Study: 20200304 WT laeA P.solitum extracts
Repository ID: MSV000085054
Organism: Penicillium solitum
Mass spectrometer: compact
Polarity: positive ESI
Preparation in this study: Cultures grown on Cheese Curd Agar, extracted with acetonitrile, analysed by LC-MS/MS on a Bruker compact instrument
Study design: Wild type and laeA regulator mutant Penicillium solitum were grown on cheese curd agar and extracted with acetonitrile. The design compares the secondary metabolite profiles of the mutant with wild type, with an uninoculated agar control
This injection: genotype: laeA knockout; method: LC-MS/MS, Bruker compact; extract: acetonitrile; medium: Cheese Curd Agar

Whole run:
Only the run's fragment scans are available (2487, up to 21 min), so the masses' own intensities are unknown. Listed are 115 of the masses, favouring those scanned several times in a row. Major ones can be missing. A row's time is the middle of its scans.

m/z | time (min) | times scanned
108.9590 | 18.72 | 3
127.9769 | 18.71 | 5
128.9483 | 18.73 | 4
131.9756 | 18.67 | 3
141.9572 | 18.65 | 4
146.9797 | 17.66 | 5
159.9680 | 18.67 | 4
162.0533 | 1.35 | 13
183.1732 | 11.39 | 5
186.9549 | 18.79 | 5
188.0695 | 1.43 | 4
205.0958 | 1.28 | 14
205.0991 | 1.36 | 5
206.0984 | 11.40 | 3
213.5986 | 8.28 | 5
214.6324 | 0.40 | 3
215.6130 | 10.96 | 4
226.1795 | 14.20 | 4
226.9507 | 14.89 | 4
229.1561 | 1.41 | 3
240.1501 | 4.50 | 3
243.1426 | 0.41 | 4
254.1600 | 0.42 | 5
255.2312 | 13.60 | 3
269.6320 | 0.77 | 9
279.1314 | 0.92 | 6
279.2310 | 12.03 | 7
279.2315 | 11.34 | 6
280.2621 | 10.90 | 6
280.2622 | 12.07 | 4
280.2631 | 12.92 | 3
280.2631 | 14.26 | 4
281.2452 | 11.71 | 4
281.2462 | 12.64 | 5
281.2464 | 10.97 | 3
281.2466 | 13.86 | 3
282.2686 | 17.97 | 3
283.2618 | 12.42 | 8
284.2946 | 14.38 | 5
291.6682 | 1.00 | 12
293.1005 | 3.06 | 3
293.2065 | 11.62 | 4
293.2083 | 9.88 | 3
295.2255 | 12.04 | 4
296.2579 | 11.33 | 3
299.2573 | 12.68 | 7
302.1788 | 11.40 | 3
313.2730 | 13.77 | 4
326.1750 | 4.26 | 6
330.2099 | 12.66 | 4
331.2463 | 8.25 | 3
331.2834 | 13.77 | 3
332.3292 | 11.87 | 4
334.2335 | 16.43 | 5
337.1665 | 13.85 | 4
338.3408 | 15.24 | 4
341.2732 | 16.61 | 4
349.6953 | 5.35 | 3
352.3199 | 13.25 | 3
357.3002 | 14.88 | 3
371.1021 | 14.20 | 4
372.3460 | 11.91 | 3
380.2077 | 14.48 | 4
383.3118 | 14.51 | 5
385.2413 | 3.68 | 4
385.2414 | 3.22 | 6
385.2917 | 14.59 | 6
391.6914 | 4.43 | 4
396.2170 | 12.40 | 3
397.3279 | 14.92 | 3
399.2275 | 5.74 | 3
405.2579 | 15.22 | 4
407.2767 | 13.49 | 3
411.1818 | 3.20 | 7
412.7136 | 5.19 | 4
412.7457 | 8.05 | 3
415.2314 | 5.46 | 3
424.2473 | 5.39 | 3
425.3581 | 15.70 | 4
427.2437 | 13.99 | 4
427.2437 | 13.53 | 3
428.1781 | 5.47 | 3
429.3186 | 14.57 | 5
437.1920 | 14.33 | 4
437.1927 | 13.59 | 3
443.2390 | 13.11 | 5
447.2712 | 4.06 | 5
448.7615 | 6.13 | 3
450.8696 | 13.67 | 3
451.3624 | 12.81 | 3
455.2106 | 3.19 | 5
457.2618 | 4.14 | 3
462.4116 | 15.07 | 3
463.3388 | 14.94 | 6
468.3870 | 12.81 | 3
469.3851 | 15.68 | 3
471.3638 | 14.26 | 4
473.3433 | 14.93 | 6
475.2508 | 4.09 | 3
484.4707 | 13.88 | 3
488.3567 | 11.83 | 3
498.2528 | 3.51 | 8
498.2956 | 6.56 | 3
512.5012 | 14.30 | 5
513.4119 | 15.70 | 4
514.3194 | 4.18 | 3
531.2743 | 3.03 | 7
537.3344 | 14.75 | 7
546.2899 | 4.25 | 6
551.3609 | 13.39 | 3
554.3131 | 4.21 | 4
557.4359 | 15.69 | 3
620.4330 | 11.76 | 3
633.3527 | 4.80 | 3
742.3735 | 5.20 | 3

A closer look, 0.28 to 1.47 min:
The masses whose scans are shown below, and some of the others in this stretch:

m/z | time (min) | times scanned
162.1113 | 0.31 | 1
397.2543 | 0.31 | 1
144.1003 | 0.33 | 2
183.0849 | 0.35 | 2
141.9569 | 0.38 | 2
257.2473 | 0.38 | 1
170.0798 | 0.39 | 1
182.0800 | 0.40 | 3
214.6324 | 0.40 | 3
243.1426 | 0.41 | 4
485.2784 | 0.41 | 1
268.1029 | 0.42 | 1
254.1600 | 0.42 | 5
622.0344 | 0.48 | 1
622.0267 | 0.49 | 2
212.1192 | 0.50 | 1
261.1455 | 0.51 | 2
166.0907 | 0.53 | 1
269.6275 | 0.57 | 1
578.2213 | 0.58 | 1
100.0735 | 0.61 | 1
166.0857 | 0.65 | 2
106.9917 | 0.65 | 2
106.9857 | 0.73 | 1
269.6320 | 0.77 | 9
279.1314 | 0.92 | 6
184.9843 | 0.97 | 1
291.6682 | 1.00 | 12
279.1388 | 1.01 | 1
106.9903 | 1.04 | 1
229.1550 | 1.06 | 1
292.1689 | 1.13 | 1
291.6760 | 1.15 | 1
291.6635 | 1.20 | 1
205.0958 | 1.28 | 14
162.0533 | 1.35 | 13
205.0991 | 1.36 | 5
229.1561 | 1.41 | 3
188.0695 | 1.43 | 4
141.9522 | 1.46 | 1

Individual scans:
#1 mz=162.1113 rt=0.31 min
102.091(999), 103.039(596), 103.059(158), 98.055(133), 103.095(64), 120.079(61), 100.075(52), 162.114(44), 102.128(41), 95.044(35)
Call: Ion formula C7H16NO3+; adduct and structure open.

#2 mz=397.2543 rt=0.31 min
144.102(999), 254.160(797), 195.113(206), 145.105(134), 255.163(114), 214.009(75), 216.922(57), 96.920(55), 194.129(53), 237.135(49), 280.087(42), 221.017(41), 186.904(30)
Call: Ion formula probably C18H33N6O4+.

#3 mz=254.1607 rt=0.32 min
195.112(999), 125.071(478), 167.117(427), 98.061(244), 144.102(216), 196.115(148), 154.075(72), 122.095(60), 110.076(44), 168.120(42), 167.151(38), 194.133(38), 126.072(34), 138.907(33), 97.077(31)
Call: [M+H]+ of C11H19N5O2; a weak lead is Verpacamide A, NC(N)=NCCCC1NC(=O)C2CCCN2C1=O or something close to it.

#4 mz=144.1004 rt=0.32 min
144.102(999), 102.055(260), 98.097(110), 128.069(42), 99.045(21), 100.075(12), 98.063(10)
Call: Ion formula C7H14NO2+; adduct and structure open.

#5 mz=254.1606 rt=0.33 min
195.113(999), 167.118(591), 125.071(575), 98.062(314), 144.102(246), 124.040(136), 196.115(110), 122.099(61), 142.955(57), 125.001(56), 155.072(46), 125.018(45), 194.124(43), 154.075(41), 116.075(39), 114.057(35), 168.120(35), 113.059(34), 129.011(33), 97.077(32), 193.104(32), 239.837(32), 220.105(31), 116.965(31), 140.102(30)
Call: Peaks explained: 195.113 C10H15N2O2+, 167.118 C9H15N2O+, 125.071 C6H9N2O+. [M+H]+ of C11H19N5O2; a weak lead is Verpacamide A, NC(N)=NCCCC1NC(=O)C2CCCN2C1=O or something close to it. Class: Carboxylic acids and derivatives.

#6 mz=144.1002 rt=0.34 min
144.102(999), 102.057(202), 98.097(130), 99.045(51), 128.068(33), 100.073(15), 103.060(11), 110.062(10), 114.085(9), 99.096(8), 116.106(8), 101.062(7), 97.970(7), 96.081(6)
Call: Fragments: 102.057 C4H8NO2+, 98.097 C6H12N+. Ion formula C7H14NO2+; adduct and structure open.

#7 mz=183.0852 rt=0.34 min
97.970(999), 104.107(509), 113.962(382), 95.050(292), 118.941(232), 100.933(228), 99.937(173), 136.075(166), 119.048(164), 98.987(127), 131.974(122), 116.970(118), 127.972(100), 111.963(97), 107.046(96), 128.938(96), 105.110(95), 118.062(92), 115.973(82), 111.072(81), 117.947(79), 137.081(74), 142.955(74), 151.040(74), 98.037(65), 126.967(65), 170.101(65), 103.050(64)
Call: Ion formula probably C9H12NO3+. The selected precursor is its M+1 isotope peak.

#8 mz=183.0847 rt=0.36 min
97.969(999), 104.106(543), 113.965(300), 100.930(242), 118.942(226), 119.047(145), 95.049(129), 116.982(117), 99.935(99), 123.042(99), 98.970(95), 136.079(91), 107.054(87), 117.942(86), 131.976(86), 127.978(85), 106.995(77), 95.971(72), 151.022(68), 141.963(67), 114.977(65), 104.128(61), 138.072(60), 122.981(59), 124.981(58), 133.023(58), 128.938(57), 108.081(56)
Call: Ion formula C9H12NO3+; adduct and structure open. The selected precursor is its M+1 isotope peak.

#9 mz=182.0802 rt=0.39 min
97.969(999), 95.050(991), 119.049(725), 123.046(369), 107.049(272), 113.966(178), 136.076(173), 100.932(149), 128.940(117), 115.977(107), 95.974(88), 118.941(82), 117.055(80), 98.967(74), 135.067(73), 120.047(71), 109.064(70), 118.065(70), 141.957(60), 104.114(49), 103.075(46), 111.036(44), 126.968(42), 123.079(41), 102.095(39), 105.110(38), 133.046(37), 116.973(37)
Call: Precursor loses CH2O2 to 136.076, C2H5NO2 to 107.049. Ion formula C9H12NO3+; adduct and structure open.

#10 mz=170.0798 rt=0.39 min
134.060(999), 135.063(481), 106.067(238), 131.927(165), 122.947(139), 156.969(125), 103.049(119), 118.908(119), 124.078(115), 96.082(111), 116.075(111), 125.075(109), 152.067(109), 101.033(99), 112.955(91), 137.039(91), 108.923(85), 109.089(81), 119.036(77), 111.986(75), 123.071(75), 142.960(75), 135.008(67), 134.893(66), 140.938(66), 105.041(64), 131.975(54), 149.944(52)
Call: Precursor loses 2 H2O to 134.060. Ion C8H12NO3+, likely [M+H]+ of C8H11NO3; structure open. Much of the strong signal is not assigned to this ion.

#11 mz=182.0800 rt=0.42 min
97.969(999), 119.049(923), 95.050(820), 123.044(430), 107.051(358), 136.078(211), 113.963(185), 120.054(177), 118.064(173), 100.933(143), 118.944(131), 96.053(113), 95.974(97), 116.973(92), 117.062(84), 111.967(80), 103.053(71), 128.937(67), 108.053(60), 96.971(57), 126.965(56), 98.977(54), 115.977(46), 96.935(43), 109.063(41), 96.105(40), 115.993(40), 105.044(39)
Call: Precursor loses CH2O2 + H2O to 118.064. Peaks explained: 123.044 C7H7O2+, 119.049 C8H7O+, 118.064 C8H8N+, 107.051 C7H7O+, 103.053 C8H7+, 95.050 C6H7O+. Ion formula C9H12NO3+; adduct and structure open.

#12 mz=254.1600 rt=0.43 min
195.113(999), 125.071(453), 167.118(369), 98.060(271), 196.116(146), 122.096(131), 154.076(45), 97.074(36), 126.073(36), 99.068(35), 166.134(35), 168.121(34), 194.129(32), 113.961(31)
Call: Peaks explained: 195.113 C10H15N2O2+, 167.118 C9H15N2O+, 125.071 C6H9N2O+, 98.060 C5H8NO+. [M+H]+ of C11H19N5O2; a weak lead is Verpacamide A, NC(N)=NCCCC1NC(=O)C2CCCN2C1=O or something close to it. Class: Carboxylic acids and derivatives.

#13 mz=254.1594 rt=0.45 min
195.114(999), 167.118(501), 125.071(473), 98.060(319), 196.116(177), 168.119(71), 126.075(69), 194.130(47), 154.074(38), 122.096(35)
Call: Peaks explained: 195.114 C10H15N2O2+, 167.118 C9H15N2O+. [M+H]+ of C11H19N5O2; a weak lead is Verpacamide A, NC(N)=NCCCC1NC(=O)C2CCCN2C1=O or something close to it. Class: Carboxylic acids and derivatives.

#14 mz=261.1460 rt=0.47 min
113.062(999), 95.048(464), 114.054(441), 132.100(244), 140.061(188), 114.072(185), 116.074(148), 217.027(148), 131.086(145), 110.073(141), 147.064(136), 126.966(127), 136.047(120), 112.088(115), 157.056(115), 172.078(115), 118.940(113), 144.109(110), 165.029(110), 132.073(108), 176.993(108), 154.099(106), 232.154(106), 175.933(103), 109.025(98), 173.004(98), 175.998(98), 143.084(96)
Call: Ion formula probably C11H21N2O5+. A better scan would help confirm this. Much of the strong signal is not assigned to this ion.

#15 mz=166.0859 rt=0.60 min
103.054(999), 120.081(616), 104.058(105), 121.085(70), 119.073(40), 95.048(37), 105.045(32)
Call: Best structure, with high confidence: Phenylalanine, NC(Cc1ccccc1)C(=O)O (C9H11NO2, [M+H]+).
Structure candidates for C9H11NO2 [M+H]+, most likely first: 0.91 Phenylalanine, NC(Cc1ccccc1)C(=O)O; 0.09 not listed

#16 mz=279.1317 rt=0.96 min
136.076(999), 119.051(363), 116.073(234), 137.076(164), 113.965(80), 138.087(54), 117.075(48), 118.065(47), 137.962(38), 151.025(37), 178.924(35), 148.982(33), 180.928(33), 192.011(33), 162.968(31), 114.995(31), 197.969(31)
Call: Assigned ions: 136.076 C8H10NO+, 119.051 C8H7O+, 116.073 C5H10NO2+. Ion C14H19N2O4+, likely [M+H]+ of C14H18N2O4; structure open.

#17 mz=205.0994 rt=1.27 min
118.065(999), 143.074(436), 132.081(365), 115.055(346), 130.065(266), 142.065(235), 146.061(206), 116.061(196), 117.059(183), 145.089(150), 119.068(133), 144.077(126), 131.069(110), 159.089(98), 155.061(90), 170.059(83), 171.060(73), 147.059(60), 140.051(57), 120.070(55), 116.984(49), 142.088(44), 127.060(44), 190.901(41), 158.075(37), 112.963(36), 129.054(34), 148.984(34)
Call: Fragment formulas: 132.081 C9H10N+, 130.065 C9H8N+, 118.065 C8H8N+, 115.055 C9H7+. Ion C11H13N2O2+, likely [M+H]+ of C11H12N2O2; structure open.

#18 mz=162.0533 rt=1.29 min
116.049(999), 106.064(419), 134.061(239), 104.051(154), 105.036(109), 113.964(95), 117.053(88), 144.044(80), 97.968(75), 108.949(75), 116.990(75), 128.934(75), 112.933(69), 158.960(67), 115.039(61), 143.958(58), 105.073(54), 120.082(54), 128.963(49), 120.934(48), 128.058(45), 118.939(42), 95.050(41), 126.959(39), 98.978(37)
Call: Fragment formulas: 116.049 C8H6N+, 106.064 C7H8N+. Ion C9H8NO2+, likely [M+H]+ of C9H7NO2; structure open.
Structure candidates for C9H7NO2 [M+H]+, most likely first: 0.10 Jineol, Oc1cnc2c(O)cccc2c1; 0.10 Quinoline-4,8-diol, Oc1ccnc2c(O)cccc12; 0.05 4,6-Dihydroxyquinoline, O=c1cc[nH]c2ccc(O)cc12; 0.75 not listed

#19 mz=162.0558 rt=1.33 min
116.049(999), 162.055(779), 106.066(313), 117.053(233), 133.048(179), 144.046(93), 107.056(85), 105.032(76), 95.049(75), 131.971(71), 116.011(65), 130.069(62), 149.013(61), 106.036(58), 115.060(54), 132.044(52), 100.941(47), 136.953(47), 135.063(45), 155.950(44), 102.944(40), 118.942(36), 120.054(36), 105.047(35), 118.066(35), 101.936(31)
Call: Ion C9H8NO2+, likely [M+H]+ of C9H7NO2; structure open.

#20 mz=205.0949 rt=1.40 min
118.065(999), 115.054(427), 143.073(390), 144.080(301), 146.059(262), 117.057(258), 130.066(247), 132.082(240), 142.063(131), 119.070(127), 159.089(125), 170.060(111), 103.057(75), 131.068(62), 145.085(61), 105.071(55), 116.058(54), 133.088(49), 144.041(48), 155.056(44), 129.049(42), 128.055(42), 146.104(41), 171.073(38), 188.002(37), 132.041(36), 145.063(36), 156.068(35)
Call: Assigned product ions: 146.059 C9H8NO+, 144.080 C10H10N+, 132.082 C9H10N+, 130.066 C9H8N+, 118.065 C8H8N+, 115.054 C9H7+. Ion C11H13N2O2+, likely [M+H]+ of C11H12N2O2; structure open.

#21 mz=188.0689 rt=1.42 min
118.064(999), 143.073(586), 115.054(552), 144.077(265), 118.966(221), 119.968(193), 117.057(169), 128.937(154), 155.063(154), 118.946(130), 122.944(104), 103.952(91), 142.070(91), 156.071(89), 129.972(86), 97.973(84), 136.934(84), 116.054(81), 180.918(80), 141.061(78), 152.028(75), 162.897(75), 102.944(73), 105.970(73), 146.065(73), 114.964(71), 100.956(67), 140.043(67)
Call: Ion formula C11H10NO2+; adduct and structure open.

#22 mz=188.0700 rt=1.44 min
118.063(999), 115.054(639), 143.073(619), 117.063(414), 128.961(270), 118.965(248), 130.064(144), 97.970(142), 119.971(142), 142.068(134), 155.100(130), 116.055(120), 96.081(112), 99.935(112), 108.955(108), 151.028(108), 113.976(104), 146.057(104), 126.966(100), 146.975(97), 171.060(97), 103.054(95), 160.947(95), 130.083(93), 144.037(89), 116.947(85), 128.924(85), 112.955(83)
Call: Ion formula C11H10NO2+; adduct and structure open.

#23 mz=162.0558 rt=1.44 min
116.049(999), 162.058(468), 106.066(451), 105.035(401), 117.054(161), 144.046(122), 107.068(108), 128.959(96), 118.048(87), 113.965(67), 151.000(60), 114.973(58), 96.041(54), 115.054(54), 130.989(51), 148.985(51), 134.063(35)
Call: Ion C9H8NO2+, likely [M+H]+ of C9H7NO2; structure open.
Structure candidates for C9H7NO2 [M+H]+, most likely first: 0.16 2,8-Quinolinediol, O=c1ccc2cccc(O)c2[nH]1; 0.05 3-hydroxy-1H-quinolin-2-one, O=c1[nH]c2ccccc2cc1O; 0.04 5-phenylisoxazol-3-ol, Oc1cc(-c2ccccc2)on1; 0.75 not listed

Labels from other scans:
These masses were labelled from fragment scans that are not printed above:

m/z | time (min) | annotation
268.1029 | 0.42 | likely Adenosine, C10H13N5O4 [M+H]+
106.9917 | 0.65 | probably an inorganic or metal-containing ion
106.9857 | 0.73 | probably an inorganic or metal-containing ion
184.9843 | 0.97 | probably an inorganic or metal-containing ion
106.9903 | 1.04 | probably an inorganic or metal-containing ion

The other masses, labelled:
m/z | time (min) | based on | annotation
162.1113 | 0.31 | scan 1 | C7H16NO3+
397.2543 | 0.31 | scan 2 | tentatively C18H33N6O4+
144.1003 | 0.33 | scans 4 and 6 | C7H14NO2+
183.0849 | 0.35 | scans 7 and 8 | perhaps an isotope peak of C9H12NO3+
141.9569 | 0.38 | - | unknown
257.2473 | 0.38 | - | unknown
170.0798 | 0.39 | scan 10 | probably C8H11NO3 [M+H]+ (the spectrum may be mixed)
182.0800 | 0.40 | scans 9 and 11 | C9H12NO3+
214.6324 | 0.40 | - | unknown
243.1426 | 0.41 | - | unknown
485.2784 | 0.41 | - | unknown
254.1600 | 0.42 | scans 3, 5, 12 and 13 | tentatively Verpacamide A or an isomer, C11H19N5O2 [M+H]+
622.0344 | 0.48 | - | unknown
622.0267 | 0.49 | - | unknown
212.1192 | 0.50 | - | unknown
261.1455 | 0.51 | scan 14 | tentatively C11H21N2O5+ (the spectrum may be mixed)
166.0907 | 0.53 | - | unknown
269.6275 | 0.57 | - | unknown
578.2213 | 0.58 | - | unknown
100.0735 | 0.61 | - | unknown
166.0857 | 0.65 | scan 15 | Phenylalanine, C9H11NO2 [M+H]+
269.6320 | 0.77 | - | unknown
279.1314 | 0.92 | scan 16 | probably C14H18N2O4 [M+H]+
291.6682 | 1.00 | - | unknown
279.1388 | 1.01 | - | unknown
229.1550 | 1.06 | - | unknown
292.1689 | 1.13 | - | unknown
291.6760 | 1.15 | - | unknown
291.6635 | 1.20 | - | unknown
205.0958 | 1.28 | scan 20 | probably C11H12N2O2 [M+H]+
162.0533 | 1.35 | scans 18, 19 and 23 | probably C9H7NO2 [M+H]+
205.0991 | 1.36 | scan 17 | probably C11H12N2O2 [M+H]+
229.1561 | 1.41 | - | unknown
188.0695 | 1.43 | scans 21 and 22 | C11H10NO2+
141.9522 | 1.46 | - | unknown